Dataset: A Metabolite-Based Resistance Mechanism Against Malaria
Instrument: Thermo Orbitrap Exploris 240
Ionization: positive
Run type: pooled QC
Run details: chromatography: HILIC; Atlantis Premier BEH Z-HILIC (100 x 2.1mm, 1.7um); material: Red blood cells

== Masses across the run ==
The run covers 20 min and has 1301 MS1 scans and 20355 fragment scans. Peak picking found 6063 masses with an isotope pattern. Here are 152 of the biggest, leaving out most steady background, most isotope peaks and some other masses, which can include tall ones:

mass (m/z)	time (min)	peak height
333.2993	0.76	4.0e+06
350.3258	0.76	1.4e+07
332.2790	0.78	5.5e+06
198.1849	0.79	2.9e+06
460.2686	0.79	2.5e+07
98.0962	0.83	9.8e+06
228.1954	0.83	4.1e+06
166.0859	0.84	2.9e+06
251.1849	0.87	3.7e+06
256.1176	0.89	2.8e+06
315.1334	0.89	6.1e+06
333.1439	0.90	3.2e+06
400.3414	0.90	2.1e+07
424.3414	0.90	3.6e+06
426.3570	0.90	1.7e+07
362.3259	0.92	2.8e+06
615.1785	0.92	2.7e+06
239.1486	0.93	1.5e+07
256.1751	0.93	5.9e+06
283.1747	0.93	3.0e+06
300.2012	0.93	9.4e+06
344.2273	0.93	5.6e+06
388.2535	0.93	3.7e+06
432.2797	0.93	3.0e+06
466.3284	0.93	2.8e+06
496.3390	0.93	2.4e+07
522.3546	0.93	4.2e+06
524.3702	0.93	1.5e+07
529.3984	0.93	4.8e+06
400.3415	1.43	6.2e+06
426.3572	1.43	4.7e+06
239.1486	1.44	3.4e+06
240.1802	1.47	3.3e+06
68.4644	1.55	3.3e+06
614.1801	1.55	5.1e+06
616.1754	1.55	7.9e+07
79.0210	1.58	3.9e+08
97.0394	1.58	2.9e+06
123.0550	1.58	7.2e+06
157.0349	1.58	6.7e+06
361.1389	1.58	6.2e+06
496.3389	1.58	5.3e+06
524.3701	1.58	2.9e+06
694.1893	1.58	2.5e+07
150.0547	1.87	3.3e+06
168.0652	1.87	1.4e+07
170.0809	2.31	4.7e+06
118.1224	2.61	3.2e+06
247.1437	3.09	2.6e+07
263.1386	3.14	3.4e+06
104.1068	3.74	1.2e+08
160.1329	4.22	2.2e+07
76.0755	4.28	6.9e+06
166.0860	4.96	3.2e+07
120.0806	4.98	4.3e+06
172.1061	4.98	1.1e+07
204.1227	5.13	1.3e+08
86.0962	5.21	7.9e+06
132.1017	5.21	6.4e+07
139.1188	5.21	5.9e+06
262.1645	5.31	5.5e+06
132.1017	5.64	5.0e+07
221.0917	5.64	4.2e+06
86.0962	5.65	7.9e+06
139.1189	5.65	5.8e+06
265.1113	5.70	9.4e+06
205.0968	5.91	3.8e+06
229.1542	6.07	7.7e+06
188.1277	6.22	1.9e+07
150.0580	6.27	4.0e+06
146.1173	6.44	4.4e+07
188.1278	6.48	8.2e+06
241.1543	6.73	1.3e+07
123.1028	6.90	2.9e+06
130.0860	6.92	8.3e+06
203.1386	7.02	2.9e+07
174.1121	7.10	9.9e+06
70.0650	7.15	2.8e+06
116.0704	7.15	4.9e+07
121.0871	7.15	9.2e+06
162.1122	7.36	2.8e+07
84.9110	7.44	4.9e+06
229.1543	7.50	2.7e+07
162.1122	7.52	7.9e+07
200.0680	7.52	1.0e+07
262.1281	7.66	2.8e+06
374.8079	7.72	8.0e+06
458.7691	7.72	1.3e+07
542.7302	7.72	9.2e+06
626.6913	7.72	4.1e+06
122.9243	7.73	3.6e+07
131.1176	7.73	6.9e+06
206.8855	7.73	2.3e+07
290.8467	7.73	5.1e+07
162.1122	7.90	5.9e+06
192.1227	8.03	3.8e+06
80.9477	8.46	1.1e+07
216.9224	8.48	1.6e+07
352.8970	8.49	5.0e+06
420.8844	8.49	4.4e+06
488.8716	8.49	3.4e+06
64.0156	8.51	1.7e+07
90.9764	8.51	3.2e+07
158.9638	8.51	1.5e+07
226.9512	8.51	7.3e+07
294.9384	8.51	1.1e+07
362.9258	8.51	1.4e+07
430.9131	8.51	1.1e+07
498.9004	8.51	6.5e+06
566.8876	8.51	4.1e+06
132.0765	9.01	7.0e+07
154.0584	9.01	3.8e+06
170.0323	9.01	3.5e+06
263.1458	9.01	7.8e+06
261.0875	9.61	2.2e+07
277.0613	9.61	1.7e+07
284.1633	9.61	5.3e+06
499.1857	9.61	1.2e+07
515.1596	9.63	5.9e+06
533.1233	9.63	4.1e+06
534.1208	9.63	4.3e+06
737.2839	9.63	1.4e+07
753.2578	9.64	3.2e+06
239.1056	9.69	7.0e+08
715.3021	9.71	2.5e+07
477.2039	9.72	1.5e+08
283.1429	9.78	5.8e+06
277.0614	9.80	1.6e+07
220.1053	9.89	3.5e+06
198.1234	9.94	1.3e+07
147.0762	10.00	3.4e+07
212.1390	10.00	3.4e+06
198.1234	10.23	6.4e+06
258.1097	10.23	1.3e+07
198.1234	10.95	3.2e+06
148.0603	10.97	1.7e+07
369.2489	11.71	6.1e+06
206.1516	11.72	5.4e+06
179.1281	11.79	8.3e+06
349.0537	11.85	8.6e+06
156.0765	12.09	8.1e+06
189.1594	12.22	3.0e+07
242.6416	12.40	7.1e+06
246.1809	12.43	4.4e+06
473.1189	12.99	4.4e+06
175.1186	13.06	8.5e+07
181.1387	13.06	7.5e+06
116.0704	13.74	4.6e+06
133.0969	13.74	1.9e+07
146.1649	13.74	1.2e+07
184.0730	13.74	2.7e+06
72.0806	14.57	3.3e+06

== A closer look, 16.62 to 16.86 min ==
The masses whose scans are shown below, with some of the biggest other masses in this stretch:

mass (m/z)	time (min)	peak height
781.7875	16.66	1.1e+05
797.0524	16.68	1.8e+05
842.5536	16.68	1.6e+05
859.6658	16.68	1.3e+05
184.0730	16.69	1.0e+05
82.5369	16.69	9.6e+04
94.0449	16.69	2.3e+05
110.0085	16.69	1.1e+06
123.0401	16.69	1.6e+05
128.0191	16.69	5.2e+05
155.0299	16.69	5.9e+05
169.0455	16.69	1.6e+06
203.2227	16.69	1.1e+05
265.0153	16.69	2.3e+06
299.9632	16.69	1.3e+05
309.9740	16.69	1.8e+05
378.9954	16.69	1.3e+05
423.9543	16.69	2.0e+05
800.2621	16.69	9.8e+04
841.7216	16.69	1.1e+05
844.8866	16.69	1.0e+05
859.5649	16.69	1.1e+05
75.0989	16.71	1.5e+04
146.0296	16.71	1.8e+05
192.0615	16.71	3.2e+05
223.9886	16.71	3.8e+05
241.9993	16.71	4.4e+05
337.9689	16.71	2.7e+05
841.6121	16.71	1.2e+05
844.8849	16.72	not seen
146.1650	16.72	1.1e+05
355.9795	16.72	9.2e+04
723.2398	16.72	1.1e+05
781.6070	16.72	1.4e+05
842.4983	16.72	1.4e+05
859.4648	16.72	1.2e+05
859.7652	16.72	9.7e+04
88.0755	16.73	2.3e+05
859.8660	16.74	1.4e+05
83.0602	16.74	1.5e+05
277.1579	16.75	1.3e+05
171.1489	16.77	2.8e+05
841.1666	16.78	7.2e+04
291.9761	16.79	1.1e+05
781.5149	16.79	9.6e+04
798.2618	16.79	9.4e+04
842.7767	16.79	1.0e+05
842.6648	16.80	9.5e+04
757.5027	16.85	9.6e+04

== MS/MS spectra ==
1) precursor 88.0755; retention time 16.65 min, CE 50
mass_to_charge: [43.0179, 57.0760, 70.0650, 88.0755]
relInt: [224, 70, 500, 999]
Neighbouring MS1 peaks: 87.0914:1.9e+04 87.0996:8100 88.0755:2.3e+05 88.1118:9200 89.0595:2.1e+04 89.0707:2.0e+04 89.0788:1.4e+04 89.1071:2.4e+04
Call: C4H10NO+; most likely C4H9NO as [M+H]+. No structure assigned.
Fragment ions: 43.0179: C2H3O+ loss of C2H7N; 70.0650: C4H8N+ loss of H2O; 88.0755: precursor
Candidates for C4H9NO [M+H]+, with the chance of each: 2-(1-Aziridinyl)ethanol, OCCN1CC1 32%; 3-aminobut-3-en-2-ol, C=C(N)C(C)O 4%; not listed 64%

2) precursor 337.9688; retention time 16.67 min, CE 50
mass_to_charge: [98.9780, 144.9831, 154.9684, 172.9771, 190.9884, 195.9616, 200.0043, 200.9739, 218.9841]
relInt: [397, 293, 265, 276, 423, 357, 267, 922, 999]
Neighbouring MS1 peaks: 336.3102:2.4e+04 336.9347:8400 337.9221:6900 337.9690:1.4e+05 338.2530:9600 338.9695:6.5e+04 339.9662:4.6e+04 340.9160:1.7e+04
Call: Reads as inorganic or metal-containing ion.

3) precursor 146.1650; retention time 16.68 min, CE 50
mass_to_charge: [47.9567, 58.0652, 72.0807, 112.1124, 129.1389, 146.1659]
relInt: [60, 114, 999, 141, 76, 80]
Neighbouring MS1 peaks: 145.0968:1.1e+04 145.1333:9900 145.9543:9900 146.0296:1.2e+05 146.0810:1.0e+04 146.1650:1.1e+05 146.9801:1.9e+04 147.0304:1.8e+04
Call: [M+H]+ of C7H19N3; probably spermidine, NCCCCNCCCN or a near isomer. Likely class: Organonitrogen compounds. The spectrum may be mixed.
Fragment ions: 58.0652: C3H8N+ loss of C4H12N2; 72.0807: C4H10N+ loss of C3H10N2; 129.1389: C7H17N2+ loss of NH3; 146.1659: precursor
Candidates for C7H19N3 [M+H]+, with the chance of each: spermidine, NCCCCNCCCN 45%; not listed 55%

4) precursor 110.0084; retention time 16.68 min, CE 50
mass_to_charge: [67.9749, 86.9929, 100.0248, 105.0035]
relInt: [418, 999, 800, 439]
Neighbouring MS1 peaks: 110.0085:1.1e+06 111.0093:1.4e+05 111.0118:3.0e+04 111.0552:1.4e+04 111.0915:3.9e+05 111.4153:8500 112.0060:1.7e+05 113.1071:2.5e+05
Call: Reads as magnesium adduct ion (MgC3H4NO2+). A better scan would help confirm this.

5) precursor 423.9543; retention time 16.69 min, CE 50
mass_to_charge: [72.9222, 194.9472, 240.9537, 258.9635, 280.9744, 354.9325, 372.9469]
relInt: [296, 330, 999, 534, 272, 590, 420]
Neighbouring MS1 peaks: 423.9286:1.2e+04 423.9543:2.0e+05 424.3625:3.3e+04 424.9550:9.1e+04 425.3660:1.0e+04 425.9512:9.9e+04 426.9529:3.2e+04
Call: Reads as inorganic or metal-containing ion.

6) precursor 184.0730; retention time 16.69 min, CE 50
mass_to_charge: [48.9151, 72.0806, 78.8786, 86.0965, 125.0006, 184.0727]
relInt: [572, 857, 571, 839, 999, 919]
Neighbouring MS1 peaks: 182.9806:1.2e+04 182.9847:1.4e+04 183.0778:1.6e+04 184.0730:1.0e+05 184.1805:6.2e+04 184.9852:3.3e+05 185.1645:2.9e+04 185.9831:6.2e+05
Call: The ion is C5H15NO4P+. Likely class: Organic phosphoric acids and derivatives.
Fragment ions: 72.0806: C4H10N+; 86.0965: C5H12N+ loss of H3PO4; 125.0006: C2H6O4P+ loss of C3H9N; 184.0727: precursor

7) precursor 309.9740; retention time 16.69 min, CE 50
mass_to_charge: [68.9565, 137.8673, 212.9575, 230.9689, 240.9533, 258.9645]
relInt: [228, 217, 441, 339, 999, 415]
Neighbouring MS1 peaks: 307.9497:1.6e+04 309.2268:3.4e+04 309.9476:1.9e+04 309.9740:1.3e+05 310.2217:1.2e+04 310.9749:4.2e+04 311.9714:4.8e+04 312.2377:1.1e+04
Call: Reads as inorganic or metal-containing ion.

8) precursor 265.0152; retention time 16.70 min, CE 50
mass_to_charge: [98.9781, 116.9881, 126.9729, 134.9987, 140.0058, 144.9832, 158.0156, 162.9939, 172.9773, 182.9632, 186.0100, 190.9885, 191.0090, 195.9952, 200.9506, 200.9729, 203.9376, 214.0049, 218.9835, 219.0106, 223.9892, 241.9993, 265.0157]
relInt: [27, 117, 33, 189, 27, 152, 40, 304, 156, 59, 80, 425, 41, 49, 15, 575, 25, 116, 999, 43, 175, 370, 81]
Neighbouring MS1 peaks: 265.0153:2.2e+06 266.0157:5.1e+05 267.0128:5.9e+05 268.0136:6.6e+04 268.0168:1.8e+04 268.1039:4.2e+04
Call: Reads as metal adduct ion.

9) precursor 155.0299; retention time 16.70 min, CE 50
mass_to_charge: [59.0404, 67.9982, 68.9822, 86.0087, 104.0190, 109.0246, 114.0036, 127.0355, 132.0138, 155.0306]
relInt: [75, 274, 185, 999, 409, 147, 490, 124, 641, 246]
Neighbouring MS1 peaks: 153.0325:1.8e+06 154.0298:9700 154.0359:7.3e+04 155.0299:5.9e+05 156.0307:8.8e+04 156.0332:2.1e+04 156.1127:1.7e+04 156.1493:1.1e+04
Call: Reads as magnesium adduct ion (MgC4H7N2O3+).

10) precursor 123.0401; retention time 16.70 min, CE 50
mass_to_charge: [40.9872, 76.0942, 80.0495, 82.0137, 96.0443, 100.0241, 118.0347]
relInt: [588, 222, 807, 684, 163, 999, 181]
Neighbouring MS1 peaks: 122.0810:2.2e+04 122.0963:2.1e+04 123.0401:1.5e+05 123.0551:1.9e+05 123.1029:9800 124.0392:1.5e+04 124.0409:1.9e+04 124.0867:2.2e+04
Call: Reads as magnesium adduct ion (MgC4H7N2O+). The spectrum may be mixed.

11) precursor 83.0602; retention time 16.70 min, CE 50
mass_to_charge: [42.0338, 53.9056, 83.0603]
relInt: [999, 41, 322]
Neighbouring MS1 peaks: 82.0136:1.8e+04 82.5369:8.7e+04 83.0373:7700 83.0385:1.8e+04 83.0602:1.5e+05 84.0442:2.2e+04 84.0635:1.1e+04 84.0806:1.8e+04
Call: The ion is C4H7N2+. A better scan would help confirm this.
Fragment ions: 42.0338: C2H4N+ loss of C2H3N; 83.0603: precursor

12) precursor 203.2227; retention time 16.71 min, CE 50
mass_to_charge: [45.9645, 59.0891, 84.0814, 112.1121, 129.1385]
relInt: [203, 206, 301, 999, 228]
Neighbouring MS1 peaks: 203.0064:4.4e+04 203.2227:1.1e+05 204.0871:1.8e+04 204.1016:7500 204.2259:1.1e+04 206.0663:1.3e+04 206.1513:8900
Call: The ion is C10H27N4+. Some main peaks are unassigned, so the spectrum may be mixed.

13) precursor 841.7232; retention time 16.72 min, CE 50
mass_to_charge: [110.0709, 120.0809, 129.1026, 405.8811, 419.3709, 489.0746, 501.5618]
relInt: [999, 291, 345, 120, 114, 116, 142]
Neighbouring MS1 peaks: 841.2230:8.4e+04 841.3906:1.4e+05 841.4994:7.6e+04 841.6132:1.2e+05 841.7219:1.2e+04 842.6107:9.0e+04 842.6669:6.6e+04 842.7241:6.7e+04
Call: Formula: undetermined. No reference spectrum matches. The spectrum may be mixed.

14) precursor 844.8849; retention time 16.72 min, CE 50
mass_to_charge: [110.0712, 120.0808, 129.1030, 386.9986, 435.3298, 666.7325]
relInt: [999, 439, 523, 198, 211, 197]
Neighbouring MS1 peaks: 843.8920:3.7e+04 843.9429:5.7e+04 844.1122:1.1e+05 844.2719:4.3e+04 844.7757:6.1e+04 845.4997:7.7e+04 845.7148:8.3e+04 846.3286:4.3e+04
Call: Formula: undetermined. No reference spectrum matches.

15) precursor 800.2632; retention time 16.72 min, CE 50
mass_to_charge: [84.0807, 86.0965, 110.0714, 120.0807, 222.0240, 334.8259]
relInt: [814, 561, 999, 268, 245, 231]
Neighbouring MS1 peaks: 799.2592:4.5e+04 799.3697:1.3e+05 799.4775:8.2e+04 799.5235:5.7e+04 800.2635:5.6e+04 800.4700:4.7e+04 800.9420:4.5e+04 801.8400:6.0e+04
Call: Formula: undetermined. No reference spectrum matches. The spectrum may be mixed.

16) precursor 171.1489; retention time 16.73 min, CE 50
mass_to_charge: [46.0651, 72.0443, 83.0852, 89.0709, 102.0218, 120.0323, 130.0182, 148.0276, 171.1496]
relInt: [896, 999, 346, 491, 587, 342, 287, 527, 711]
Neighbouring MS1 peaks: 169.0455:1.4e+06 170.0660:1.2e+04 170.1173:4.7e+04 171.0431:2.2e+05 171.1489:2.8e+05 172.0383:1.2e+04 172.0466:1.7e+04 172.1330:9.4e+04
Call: [M+H]+ of C9H18N2O, probably 3-Cyclohexyl-1,1-dimethylurea, CN(C)C(=O)NC1CCCCC1. Likely class: Organic carbonic acids and derivatives.
Fragment ions: 46.0651: C2H8N+; 72.0443: C3H6NO+ loss of C6H13N; 83.0852: C6H11+ from *C1CCCCC1; 89.0709: C3H9N2O+ loss of C6H10; 171.1496: precursor
Candidates for C9H18N2O [M+H]+, with the chance of each: 3-Cyclohexyl-1,1-dimethylurea, CN(C)C(=O)NC1CCCCC1 85%; not listed 15%

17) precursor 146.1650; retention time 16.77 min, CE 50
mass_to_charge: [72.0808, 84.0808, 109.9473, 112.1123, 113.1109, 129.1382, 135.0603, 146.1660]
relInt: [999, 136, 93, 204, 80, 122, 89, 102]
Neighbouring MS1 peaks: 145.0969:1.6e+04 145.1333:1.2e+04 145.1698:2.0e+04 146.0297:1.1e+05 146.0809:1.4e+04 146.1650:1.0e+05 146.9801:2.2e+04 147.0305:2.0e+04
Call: spermidine, NCCCCNCCCN; C7H19N3, [M+H]+. No standard was run. Likely class: Organonitrogen compounds.
Fragment ions: 72.0808: C4H10N+ from *CCCCN; 129.1382: C7H17N2+ loss of NH3; 146.1660: precursor
Candidates for C7H19N3 [M+H]+, with the chance of each: spermidine, NCCCCNCCCN 94%; not listed 6%

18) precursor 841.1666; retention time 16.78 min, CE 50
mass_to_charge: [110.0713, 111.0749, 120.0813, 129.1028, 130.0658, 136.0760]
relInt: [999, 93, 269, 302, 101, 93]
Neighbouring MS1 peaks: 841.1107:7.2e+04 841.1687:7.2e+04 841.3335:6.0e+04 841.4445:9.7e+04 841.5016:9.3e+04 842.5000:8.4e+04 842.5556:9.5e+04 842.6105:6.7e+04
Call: Formula: undetermined. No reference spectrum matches. The spectrum may be mixed.

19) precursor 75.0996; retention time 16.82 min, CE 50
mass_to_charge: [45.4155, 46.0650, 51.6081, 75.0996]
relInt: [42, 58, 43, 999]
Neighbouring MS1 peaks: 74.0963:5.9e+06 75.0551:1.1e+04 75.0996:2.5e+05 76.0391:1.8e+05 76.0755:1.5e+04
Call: The ion is C4H12N+. What was isolated is the M+1 isotope of that ion.

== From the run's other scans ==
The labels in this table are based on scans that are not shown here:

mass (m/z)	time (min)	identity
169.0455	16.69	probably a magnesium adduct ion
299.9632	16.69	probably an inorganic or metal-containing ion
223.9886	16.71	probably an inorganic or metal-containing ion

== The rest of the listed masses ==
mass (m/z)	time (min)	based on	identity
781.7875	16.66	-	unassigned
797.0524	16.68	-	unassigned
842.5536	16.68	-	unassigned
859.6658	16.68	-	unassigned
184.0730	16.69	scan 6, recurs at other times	C5H15NO4P+ (perhaps background, or a peak's tail)
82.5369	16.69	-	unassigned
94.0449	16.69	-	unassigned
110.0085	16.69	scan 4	probably a magnesium adduct ion
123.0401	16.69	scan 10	probably a magnesium adduct ion
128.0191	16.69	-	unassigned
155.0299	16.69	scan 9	probably a magnesium adduct ion
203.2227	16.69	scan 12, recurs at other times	probably C10H27N4+ (the spectrum may be mixed) (perhaps background, or a peak's tail)
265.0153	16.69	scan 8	probably a metal adduct ion
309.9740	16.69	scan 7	probably an inorganic or metal-containing ion
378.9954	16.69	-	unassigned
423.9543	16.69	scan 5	probably an inorganic or metal-containing ion
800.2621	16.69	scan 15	unassigned
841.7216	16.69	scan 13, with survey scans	probably an isotope peak of 841.2224
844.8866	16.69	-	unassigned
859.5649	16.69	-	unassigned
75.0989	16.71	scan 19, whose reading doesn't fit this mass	unassigned
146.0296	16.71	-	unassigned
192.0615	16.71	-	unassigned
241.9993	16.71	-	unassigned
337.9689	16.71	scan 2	probably an inorganic or metal-containing ion
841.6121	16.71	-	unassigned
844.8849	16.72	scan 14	unassigned
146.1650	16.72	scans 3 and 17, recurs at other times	likely spermidine or an isomer, C7H19N3 [M+H]+ (the spectrum may be mixed) (perhaps background, or a peak's tail)
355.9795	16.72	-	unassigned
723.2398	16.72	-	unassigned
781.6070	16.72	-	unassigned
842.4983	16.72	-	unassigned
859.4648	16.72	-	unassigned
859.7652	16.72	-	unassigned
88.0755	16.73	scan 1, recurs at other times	probably C4H9NO [M+H]+ (perhaps background, or a peak's tail)
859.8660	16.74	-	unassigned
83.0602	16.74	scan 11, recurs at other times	probably C4H7N2+ (perhaps background, or a peak's tail)
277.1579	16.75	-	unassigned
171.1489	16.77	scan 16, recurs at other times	likely 3-Cyclohexyl-1,1-dimethylurea, C9H18N2O [M+H]+ (perhaps background, or a peak's tail)
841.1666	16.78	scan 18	unassigned
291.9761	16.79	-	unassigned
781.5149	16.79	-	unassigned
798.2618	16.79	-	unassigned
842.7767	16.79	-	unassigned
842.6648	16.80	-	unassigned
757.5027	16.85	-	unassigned